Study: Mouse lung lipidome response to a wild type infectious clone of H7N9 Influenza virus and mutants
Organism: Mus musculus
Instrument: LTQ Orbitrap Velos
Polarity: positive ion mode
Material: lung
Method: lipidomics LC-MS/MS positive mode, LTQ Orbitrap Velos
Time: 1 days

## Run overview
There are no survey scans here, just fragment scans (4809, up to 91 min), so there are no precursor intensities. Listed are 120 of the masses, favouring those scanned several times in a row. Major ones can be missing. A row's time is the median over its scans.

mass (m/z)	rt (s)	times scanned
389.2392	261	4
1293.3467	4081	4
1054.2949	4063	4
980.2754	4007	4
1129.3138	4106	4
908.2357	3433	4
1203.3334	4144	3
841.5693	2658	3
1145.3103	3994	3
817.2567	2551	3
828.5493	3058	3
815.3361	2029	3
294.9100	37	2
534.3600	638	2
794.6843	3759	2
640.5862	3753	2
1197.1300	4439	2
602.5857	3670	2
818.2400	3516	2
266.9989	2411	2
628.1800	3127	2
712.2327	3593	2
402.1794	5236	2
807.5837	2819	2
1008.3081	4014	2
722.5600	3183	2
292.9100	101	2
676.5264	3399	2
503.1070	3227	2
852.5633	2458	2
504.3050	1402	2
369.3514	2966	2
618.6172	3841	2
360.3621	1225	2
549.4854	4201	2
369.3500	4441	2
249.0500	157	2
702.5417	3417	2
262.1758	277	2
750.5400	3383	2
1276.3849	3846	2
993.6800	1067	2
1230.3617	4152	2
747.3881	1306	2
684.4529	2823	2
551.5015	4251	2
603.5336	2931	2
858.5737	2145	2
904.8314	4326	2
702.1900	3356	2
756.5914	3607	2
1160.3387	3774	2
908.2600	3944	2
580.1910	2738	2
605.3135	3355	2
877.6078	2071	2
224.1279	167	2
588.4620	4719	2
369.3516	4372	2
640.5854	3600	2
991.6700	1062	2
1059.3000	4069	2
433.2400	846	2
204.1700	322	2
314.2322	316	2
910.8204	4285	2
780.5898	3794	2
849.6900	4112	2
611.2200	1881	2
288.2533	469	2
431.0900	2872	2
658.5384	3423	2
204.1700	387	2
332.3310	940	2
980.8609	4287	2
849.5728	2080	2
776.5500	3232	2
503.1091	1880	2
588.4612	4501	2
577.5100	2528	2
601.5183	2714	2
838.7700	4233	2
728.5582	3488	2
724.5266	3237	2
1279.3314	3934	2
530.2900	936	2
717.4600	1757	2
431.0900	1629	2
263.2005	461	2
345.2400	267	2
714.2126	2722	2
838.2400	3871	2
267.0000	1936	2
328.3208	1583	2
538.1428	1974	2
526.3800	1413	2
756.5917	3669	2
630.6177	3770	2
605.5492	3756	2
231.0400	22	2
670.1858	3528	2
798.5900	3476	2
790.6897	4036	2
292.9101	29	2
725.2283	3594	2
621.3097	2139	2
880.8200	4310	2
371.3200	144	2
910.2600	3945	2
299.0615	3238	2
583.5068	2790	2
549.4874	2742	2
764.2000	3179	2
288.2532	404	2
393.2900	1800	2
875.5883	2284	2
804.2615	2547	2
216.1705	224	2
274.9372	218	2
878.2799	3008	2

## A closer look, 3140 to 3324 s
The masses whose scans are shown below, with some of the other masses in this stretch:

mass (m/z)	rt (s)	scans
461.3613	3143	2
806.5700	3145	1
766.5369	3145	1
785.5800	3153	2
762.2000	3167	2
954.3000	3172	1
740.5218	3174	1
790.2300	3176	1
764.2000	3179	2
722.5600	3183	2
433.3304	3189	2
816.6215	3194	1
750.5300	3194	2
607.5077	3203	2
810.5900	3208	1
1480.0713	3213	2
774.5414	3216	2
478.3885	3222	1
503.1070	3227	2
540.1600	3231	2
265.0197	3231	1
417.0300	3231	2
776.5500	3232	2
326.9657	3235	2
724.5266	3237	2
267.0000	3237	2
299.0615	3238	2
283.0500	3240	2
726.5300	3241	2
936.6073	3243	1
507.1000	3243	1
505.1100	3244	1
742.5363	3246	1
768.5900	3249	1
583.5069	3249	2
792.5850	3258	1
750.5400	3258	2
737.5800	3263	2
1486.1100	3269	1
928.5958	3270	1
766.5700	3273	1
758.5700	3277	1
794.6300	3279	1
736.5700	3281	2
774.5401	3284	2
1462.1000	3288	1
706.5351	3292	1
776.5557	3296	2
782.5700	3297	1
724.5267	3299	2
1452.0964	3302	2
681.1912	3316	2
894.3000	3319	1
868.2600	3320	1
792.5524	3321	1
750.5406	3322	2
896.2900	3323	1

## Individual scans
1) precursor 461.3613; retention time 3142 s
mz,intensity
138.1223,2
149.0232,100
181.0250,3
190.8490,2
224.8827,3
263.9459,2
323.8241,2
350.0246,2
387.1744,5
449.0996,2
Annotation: Best ion formula, uncertain: C29H49O4+. Confidence 0.69.
Possible structures for C29H48O4 [M+H]+ (probability):
- 1-O-decyl 2-O-undecyl benzene-1,2-dicarboxylate, CCCCCCCCCCCOC(=O)c1ccccc1C(=O)OCCCCCCCCCC 0.16
- 1-O-decyl 2-O-(9-methyldecyl) benzene-1,2-dicarboxylate, CCCCCCCCCCOC(=O)c1ccccc1C(=O)OCCCCCCCCC(C)C 0.06
- CCCCCCCCCCCCCCOC(=O)c1ccccc1C(=O)OC(C)CCC(C)C 0.05
- 2-O-(8-methylnonyl) 1-O-undecyl benzene-1,2-dicarboxylate, CCCCCCCCCCCOC(=O)c1ccccc1C(=O)OCCCCCCCC(C)C 0.04
- 1-O-butyl 2-O-heptadecyl benzene-1,2-dicarboxylate, CCCCCCCCCCCCCCCCCOC(=O)c1ccccc1C(=O)OCCCC 0.03
- other 0.66
Peak formulas, by exact mass:
- 149.0232: C8H5O3+

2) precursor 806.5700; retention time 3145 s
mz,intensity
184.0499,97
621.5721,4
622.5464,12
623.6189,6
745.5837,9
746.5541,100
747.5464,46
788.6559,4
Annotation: Best ion formula, uncertain: C46H81NO8P+.

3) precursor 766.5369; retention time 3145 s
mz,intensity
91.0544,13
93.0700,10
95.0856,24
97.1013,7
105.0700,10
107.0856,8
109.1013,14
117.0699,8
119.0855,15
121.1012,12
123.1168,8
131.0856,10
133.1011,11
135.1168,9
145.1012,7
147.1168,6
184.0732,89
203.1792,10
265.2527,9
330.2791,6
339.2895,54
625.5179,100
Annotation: The ion is C43H77NO8P+. Confidence 1.00. Likely class: Glycerophospholipids.
Peak formulas, by exact mass:
- 339.2895: C21H39O3+
- 330.2791: C22H36NO+
- 265.2527: C18H33O+
- 203.1792: C15H23+
- 184.0732: C5H15NO4P+
- 147.1168: C11H15+
- 145.1012: C11H13+
- 135.1168: C10H15+
- 133.1011: C10H13+
- 131.0856: C10H11+
- 123.1168: C9H15+
- 121.1012: C9H13+
- 119.0855: C9H11+
- 117.0699: C9H9+
- 109.1013: C8H13+
- 107.0856: C8H11+
- 105.0700: C8H9+
- 97.1013: C7H13+
- 95.0856: C7H11+
- 93.0700: C7H9+
- 91.0544: C7H7+

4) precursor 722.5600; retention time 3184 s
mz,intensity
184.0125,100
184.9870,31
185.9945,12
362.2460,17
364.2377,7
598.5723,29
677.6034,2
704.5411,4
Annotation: Candidate ion formulas, none certain: C39H82NO6P2+, score 0.27. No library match.

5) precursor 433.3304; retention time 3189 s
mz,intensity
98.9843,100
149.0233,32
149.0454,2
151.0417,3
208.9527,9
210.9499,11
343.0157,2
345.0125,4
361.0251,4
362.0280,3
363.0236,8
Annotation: Best ion formula, uncertain: C27H45O4+. Some main peaks are unassigned, so the spectrum may be mixed.

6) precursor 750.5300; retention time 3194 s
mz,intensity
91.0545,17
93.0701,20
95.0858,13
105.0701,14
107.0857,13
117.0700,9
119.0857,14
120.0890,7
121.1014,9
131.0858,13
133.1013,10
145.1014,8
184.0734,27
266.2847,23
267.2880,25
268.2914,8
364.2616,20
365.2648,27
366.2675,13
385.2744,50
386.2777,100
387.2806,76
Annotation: Fragments with one fitting formula: 145.1014 C11H13+, 133.1013 C10H13+, 131.0858 C10H11+, 121.1014 C9H13+, 119.0857 C9H11+, 117.0700 C9H9+, 107.0857 C8H11+, 105.0701 C8H9+, 95.0858 C7H11+, 93.0701 C7H9+, 91.0545 C7H7+. Commonly read as 91.0545 (benzyl or tropylium), though other structures fit. No formula scored well. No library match.

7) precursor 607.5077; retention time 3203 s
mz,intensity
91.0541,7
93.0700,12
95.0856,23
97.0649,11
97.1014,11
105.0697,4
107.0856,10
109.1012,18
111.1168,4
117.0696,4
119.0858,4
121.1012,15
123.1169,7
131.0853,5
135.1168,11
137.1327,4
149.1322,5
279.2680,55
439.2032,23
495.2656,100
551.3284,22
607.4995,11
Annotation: Fragments with one fitting formula: 135.1168 C10H15+, 131.0853 C10H11+, 123.1169 C9H15+, 121.1012 C9H13+, 109.1012 C8H13+, 107.0856 C8H11+, 97.1014 C7H13+, 97.0649 C6H9O+, 95.0856 C7H11+, 93.0700 C7H9+, 91.0541 C7H7+. No formula scored well. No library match.

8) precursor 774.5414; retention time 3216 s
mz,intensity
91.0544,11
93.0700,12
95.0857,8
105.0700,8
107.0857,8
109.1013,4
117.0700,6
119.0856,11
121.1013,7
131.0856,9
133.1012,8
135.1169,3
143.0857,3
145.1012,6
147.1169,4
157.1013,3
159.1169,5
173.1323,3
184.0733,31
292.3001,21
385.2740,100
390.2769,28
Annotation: The ion is C45H77NO7P+. Confidence 1.00. Likely class: Glycerophospholipids.
Peak formulas, by exact mass:
- 390.2769: C20H41NO4P+
- 385.2740: C25H37O3+
- 292.3001: C20H38N+
- 184.0733: C5H15NO4P+
- 159.1169: C12H15+
- 147.1169: C11H15+
- 145.1012: C11H13+
- 133.1012: C10H13+
- 131.0856: C10H11+
- 121.1013: C9H13+
- 119.0856: C9H11+
- 117.0700: C9H9+
- 107.0857: C8H11+
- 105.0700: C8H9+
- 95.0857: C7H11+
- 93.0700: C7H9+
- 91.0544: C7H7+

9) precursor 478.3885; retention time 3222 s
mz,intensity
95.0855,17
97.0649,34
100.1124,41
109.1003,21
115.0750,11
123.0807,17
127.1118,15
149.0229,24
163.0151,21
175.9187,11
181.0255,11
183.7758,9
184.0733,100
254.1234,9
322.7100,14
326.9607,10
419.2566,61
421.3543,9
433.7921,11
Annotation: Fragments with one fitting formula: 127.1118 C8H15O+, 123.0807 C8H11O+, 100.1124 C6H14N+, 97.0649 C6H9O+, 95.0855 C7H11+. No formula scored well. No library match.

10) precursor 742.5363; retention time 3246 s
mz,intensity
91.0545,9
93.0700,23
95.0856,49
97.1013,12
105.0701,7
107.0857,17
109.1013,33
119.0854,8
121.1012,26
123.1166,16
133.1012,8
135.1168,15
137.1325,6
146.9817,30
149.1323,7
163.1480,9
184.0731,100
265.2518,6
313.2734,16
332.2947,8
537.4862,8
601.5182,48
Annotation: The ion is C41H77NO8P+. Confidence 1.00. Likely class: Glycerophospholipids.
Peak formulas, by exact mass:
- 601.5182: C39H69O4+ (loss of C2H8NO4P)
- 537.4862: C34H65O4+
- 332.2947: C22H38NO+
- 313.2734: C19H37O3+
- 265.2518: C18H33O+
- 184.0731: C5H15NO4P+
- 163.1480: C12H19+
- 149.1323: C11H17+
- 137.1325: C10H17+
- 135.1168: C10H15+
- 133.1012: C10H13+
- 123.1166: C9H15+
- 121.1012: C9H13+
- 119.0854: C9H11+
- 109.1013: C8H13+
- 107.0857: C8H11+
- 105.0701: C8H9+
- 97.1013: C7H13+
- 95.0856: C7H11+
- 93.0700: C7H9+
- 91.0545: C7H7+

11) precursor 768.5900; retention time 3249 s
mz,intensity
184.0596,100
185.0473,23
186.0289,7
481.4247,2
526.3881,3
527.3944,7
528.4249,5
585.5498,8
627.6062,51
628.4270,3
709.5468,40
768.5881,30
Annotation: Best ion formula, uncertain: C44H83NO7P+. This scan alone may not settle the call. Confidence 0.71.
Peak formulas, by exact mass:
- 768.5881: C44H83NO7P+ precursor
- 627.6062: C43H79O2+ (loss of CH4NO5P)
- 185.0473: C11H7NO2+•
- 184.0596: C8H10NO4+

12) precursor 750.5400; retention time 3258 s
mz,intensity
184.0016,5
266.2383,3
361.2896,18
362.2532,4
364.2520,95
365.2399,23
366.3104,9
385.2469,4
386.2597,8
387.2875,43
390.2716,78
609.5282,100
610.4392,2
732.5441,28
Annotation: The ion is C43H77NO7P+.

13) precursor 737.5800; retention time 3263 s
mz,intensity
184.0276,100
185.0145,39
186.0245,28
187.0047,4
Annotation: Tentatively the lipid PE 34:0 (C39H78NO8P, [M+NH4]+). Confidence 0.53.

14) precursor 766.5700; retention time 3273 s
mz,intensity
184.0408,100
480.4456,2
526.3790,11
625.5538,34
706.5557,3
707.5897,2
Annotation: Best ion formula, uncertain: C44H81NO7P+. This scan alone may not settle the call.

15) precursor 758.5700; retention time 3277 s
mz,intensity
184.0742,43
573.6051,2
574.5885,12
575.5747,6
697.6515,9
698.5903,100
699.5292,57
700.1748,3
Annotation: The ion is C42H81NO8P+.

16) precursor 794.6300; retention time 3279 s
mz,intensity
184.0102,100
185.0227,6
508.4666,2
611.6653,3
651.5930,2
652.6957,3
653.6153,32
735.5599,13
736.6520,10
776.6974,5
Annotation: Mass differences fit C3H9N to 735.5599, C2H8NO4P to 653.6153. No formula scored well. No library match.

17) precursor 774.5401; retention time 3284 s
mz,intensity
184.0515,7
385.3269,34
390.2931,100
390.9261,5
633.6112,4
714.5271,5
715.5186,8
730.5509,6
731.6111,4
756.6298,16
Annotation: Best ion formula, uncertain: C45H77NO7P+. This scan alone may not settle the call. Confidence 0.80.
Peak formulas, by exact mass:
- 730.5509: C44H77NO5P+ (loss of CO2)

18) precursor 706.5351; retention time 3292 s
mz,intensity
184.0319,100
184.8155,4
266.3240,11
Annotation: Best ion formula, uncertain: C38H77NO8P+. Confidence 0.50.

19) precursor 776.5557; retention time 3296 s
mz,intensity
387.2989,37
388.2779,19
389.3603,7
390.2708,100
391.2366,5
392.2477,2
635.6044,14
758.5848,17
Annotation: Best ion formula, uncertain: C45H79NO7P+. This scan alone may not settle the call.

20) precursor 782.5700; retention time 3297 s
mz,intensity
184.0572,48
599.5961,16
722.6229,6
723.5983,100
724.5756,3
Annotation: Best ion formula, uncertain: C44H81NO8P+. This scan alone may not settle the call.

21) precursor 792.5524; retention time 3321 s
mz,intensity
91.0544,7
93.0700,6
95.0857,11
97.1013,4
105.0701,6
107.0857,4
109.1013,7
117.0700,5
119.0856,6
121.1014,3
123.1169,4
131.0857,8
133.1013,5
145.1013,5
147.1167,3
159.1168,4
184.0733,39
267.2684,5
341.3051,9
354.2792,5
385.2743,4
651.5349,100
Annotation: The ion is C45H79NO8P+. Confidence 1.00. Likely class: Glycerophospholipids.
Peak formulas, by exact mass:
- 651.5349: C43H71O4+ (loss of C2H8NO4P)
- 354.2792: C24H36NO+
- 341.3051: C21H41O3+
- 267.2684: C18H35O+
- 184.0733: C5H15NO4P+
- 145.1013: C11H13+
- 133.1013: C10H13+
- 131.0857: C10H11+
- 123.1169: C9H15+
- 119.0856: C9H11+
- 117.0700: C9H9+
- 109.1013: C8H13+
- 105.0701: C8H9+
- 97.1013: C7H13+
- 95.0857: C7H11+
- 93.0700: C7H9+
- 91.0544: C7H7+

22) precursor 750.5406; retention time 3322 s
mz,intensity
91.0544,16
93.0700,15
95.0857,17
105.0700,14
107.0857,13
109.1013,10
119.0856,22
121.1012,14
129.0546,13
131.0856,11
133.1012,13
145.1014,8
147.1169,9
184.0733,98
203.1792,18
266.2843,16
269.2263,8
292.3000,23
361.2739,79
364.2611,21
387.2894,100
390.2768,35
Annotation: The ion is C43H77NO7P+. Confidence 1.00. Likely class: Glycerophospholipids.
Peak formulas, by exact mass:
- 390.2768: C20H41NO4P+
- 387.2894: C25H39O3+
- 364.2611: C18H39NO4P+
- 361.2739: C23H37O3+
- 292.3000: C20H38N+
- 269.2263: C20H29+
- 266.2843: C18H36N+
- 203.1792: C15H23+
- 184.0733: C5H15NO4P+
- 147.1169: C11H15+
- 145.1014: C11H13+
- 133.1012: C10H13+
- 131.0856: C10H11+
- 129.0546: C6H9O3+
- 121.1012: C9H13+
- 119.0856: C9H11+
- 109.1013: C8H13+
- 107.0857: C8H11+
- 105.0700: C8H9+
- 95.0857: C7H11+
- 93.0700: C7H9+
- 91.0544: C7H7+

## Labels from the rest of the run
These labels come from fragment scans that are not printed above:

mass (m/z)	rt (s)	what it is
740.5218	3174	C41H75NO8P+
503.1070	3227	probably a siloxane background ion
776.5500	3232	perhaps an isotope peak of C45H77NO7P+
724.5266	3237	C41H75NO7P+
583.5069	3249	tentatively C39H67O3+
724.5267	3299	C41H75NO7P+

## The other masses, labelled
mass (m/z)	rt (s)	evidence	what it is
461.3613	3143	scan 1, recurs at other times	tentatively C29H49O4+ (perhaps background, or a peak's tail)
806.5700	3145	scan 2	tentatively C46H81NO8P+
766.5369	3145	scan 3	C43H77NO8P+
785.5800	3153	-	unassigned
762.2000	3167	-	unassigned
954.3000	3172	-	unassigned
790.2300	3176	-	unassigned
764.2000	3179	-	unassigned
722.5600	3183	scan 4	unassigned
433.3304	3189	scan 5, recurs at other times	tentatively C27H45O4+ (the spectrum may be mixed) (perhaps background, or a peak's tail)
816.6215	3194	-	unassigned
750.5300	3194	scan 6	unassigned
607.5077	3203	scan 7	unassigned
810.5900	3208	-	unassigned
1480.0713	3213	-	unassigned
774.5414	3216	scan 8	C45H77NO7P+
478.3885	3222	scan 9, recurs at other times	unassigned (perhaps background, or a peak's tail)
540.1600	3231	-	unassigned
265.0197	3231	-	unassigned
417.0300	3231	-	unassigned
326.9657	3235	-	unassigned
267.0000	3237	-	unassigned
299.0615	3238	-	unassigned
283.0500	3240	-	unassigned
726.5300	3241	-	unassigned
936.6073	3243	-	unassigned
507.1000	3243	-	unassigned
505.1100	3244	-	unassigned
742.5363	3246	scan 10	C41H77NO8P+
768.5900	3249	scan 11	tentatively C44H83NO7P+
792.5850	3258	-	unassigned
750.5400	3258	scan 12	probably C43H77NO7P+
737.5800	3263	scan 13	tentatively PE 34:0, C39H78NO8P [M+NH4]+
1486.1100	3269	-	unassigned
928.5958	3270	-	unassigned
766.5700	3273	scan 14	tentatively C44H81NO7P+
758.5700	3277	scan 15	probably C42H81NO8P+
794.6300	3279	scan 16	unassigned
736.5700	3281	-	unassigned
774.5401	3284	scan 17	tentatively C45H77NO7P+
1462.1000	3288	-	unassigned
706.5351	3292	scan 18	tentatively C38H77NO8P+
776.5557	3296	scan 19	tentatively C45H79NO7P+
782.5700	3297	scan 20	tentatively C44H81NO8P+
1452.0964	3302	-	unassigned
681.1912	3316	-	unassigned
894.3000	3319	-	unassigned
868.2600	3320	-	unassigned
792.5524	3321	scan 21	C45H79NO8P+
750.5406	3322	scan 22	C43H77NO7P+
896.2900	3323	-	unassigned